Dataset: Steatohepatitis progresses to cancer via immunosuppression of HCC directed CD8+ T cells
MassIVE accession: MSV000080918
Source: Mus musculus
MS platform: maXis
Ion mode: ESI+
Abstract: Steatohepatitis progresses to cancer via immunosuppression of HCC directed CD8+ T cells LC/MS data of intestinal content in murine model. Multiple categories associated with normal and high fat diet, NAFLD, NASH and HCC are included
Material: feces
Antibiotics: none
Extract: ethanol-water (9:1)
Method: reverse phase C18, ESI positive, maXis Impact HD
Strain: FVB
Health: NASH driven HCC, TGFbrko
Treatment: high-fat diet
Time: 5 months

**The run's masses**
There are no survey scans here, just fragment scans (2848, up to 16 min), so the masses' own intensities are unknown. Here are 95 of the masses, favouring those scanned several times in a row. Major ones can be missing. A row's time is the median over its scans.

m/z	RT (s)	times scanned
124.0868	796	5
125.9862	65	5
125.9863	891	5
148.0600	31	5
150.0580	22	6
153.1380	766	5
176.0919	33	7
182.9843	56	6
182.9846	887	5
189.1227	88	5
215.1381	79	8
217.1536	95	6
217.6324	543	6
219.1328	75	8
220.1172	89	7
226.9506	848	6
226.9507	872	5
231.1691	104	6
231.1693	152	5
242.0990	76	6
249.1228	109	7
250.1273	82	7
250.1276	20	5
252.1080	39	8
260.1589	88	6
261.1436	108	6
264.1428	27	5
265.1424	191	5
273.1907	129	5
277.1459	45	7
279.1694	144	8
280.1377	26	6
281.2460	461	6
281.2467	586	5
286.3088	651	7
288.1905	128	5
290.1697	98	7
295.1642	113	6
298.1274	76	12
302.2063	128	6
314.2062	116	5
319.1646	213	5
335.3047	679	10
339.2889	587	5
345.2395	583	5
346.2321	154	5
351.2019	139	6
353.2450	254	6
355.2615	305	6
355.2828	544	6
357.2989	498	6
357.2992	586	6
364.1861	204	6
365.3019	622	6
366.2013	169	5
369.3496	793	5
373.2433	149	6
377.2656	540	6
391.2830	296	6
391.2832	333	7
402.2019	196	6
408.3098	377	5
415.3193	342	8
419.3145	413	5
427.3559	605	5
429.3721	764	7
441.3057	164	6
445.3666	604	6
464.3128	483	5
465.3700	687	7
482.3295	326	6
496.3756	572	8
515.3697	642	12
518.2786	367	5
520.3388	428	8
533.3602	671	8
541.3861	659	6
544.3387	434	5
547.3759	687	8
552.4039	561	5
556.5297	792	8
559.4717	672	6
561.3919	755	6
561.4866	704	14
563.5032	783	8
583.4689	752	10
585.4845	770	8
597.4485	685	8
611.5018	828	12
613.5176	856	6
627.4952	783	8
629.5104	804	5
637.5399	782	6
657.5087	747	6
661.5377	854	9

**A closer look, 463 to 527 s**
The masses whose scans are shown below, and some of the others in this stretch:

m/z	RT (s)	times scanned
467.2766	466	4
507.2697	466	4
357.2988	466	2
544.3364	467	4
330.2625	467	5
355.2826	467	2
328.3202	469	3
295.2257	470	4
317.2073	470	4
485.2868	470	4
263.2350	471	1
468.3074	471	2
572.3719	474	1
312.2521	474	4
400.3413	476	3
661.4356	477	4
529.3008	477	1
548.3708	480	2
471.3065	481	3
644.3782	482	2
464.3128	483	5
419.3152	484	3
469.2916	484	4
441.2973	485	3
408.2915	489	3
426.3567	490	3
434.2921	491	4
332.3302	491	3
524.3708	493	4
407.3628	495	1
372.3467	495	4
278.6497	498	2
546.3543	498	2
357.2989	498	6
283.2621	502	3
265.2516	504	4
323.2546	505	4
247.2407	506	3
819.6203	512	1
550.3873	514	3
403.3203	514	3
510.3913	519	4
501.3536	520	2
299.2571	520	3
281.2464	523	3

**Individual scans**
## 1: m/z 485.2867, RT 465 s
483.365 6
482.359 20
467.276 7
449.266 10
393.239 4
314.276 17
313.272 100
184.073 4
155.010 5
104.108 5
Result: Level 3: C22H45O9P | [M+H]+ | LPG 16:0 or isomer. Belongs to lysophosphatidylglycerol.

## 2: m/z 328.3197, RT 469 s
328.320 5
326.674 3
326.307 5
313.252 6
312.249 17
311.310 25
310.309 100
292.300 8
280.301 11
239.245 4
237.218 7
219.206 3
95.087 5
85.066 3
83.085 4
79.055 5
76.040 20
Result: Fragments: 310.309 C20H40NO+, 292.300 C20H38N+, 280.301 C19H38N+, 79.055 C6H7+, 76.040 C2H6NO2+. C20H42NO2+; most likely C20H41NO2 as [M+H]+. No structure assigned.
Candidates for C20H41NO2 [M+H]+, with the chance of each:
  N,N-Dimethylsphingosine, CCCCCCCCCCCCCC=CC(O)C(CO)N(C)C 0.18
  2-(ethylamino)octadec-4-ene-1,3-diol, CCCCCCCCCCCCCC=CC(O)C(CO)NCC 0.14
  3-amino-5-methylnonadec-5-ene-1,4-diol, CCCCCCCCCCCCCC=C(C)C(O)C(N)CCO 0.07
  something else 0.61

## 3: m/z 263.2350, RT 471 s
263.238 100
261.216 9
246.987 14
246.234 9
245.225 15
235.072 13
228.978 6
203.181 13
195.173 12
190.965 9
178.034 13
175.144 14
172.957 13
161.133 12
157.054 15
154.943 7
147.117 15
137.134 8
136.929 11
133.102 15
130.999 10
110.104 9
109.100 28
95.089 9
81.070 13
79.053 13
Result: Mass differences fit H2O to 245.225, C5H8 to 195.173. Assigned ions: 245.225 C18H29+, 147.117 C11H15+, 109.100 C8H13+, 79.053 C6H7+. Tentative composition C18H31O+.

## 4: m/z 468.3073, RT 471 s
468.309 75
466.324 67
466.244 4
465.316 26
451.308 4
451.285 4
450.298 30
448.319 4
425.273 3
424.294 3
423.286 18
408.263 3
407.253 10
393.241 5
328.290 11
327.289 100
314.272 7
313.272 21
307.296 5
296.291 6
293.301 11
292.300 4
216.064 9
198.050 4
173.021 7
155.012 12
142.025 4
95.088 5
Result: Assigned ions: 450.298 C22H45NO6P+, 327.289 C20H39O3+, 313.272 C19H37O3+. Lipid: LPE 17:0 (C22H46NO7P, [M+H]+).

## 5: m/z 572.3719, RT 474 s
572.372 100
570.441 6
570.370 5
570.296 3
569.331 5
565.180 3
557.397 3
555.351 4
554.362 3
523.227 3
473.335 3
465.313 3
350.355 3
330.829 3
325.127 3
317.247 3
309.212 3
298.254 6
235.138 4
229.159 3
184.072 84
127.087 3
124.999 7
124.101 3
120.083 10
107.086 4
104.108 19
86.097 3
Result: lysophosphatidylcholine; LPC 22:4; C30H54NO7P; [M+H]+. The chain is known only by its carbons and double bonds.

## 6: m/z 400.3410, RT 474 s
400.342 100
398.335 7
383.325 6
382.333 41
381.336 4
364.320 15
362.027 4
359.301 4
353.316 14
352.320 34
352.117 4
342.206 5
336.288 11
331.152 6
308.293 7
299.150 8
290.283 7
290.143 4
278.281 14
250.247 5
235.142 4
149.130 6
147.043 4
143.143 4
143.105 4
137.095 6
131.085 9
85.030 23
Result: Fragments: 382.333 C23H44NO3+, 364.320 C23H42NO2+, 352.320 C22H42NO2+. Ion formula C23H46NO4+; adduct and structure open.

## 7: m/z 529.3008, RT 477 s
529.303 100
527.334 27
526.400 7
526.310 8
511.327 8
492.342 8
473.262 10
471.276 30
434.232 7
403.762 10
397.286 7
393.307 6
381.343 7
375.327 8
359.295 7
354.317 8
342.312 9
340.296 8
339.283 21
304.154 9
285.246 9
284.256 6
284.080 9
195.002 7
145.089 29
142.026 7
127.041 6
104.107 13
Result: Small ions: 104.107 C5H14NO+.

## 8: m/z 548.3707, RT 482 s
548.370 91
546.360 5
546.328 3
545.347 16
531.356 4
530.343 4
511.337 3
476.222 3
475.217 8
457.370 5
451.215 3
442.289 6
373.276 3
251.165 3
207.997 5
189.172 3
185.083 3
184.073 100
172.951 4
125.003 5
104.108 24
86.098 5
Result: Level 3: LPC 20:2 | C28H54NO7P | [M+H]+.

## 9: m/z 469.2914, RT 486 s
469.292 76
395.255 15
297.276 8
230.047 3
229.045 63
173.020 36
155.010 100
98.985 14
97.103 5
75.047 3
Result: [M+H]+ of LPG O-16:1, C22H45O8P.

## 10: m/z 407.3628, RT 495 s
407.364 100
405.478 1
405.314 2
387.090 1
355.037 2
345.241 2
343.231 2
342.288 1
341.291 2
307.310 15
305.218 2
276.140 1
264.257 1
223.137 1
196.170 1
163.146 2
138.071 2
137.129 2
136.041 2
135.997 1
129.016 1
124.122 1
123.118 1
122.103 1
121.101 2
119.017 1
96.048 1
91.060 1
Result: Small ions: 121.101 C9H13+. Formula candidates: C25H47N2O2+, score 0.10.

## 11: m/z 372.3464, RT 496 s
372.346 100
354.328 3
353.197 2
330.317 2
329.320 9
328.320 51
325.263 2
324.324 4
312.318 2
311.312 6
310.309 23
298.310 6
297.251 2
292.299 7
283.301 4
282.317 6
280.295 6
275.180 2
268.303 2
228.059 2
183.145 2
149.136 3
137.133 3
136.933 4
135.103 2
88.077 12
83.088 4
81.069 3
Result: Ion formula C22H46NO3+; adduct and structure open.

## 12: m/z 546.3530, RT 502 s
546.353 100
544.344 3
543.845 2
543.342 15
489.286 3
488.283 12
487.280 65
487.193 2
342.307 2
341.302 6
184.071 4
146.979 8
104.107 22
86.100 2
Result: The precursor loses C3H9N (trimethylamine) to 487.280. Marker ions: 104.107 choline. C26H54NO7P, [M+Na]+: LPC 18:0 or an isomer (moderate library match). (lysophosphatidylcholine)

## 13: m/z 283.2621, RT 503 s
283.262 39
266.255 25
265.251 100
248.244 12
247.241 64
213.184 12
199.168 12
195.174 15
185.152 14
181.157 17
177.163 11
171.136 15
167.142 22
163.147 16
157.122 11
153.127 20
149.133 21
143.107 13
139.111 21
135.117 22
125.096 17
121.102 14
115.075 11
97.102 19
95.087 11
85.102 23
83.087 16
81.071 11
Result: Ion formula C18H35O2+; adduct and structure open.

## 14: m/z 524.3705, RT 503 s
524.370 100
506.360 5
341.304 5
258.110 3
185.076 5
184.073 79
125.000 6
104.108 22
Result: LPC 18:0, C26H54NO7P, [M+H]+; lysophosphatidylcholine by its class-specific fragments.

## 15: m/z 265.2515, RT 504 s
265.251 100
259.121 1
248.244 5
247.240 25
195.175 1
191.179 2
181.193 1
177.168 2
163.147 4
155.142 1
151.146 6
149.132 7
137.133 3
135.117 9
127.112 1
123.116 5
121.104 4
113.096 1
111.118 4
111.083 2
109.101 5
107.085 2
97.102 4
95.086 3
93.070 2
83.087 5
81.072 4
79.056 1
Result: Ion formula C18H33O+; adduct and structure open. Likely class: Fatty Acyls.

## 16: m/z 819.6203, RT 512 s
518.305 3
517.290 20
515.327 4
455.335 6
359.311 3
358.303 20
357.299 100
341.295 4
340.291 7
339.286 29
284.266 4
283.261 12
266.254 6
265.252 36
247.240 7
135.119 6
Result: Fragment formulas: 357.299 C21H41O4+, 339.286 C21H39O3+, 265.252 C18H33O+. A weak lead: PS O-38:2, C44H84NO9P, [M+NH4]+.

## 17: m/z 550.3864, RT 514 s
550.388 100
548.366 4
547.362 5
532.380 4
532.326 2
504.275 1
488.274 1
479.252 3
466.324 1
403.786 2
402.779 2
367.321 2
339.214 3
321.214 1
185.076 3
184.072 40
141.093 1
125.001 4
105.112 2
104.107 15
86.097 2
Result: Peaks explained: 184.072 C5H15NO4P+, 104.107 C5H14NO+. Fragments are those of a lysophosphatidylcholine. Mass fits LPC 20:1, C28H56NO7P, as [M+H]+.

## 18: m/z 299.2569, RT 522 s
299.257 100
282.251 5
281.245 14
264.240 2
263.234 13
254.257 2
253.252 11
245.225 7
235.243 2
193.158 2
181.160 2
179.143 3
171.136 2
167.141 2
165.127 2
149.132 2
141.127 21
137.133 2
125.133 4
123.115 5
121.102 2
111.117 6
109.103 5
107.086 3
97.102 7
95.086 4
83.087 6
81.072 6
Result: Ion formula C18H35O3+; adduct and structure open. Likely class: Fatty Acyls.

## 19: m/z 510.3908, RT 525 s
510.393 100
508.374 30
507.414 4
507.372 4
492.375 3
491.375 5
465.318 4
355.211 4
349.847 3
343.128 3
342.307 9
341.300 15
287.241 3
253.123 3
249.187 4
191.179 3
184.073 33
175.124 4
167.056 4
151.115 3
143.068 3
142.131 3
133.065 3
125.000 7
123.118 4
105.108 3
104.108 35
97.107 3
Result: Fragments: 191.179 C14H23+, 184.073 C5H15NO4P+, 133.065 C9H9O+, 125.000 C2H6O4P+, 123.118 C9H15+, 104.108 C5H14NO+. C26H57NO6P+; most likely C26H56NO6P as [M+H]+. No structure assigned. Likely class: Glycerophospholipids.

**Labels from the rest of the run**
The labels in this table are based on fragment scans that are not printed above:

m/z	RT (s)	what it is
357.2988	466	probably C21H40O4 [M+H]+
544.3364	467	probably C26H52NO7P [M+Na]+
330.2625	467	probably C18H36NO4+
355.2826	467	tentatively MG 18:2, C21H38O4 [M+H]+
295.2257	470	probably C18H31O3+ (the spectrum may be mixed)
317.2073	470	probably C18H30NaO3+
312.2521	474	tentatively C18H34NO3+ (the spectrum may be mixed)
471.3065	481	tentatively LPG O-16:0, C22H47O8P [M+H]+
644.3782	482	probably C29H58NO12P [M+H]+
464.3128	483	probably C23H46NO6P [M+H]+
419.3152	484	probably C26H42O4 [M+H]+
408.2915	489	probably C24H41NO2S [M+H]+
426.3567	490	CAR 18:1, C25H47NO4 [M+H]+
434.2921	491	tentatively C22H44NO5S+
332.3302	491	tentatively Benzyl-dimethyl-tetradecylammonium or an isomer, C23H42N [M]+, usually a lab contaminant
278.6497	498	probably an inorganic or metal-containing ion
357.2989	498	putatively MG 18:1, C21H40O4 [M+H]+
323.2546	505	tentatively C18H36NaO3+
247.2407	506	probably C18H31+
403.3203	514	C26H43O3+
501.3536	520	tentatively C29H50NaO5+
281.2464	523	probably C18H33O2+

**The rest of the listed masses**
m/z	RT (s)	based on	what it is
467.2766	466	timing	probably [M+H-H2O]+ of the molecule that gives 485.2868 (tentatively LPG 16:0 or an isomer)
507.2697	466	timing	probably [M+Na]+ of the molecule that gives 485.2868 (tentatively LPG 16:0 or an isomer)
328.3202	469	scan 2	probably C20H41NO2 [M+H]+
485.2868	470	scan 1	tentatively LPG 16:0 or an isomer, C22H45O9P [M+H]+
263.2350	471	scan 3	tentatively C18H31O+
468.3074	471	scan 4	LPE 17:0, C22H46NO7P [M+H]+
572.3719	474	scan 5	LPC 22:4, C30H54NO7P [M+H]+
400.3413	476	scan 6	C23H46NO4+
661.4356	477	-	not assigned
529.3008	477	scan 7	not assigned
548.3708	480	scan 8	LPC 20:2, C28H54NO7P [M+H]+
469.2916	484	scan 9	LPG O-16:1, C22H45O8P [M+H]+
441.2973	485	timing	probably [M+Na]+ of the molecule that gives 419.3152 (C26H42O4)
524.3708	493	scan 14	LPC 18:0, C26H54NO7P [M+H]+
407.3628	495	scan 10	not assigned
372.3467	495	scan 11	C22H46NO3+
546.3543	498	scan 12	tentatively LPC 18:0 or an isomer, C26H54NO7P [M+Na]+
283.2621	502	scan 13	C18H35O2+
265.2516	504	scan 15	C18H33O+
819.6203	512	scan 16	tentatively PS O-38:2, C44H84NO9P [M+NH4]+
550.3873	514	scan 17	LPC 20:1, C28H56NO7P [M+H]+
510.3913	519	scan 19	probably C26H56NO6P [M+H]+
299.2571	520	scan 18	C18H35O3+

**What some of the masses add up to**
- At 470 s, 3 masses probably come from one molecule, tentatively LPG 16:0 or an isomer (C22H45O9P): 485.2868 [M+H]+, 507.2697 [M+Na]+ and 467.2766 [M+H-H2O]+.
- At 484 s, 2 masses probably come from one molecule, C26H42O4: 419.3152 [M+H]+ and 441.2973 [M+Na]+.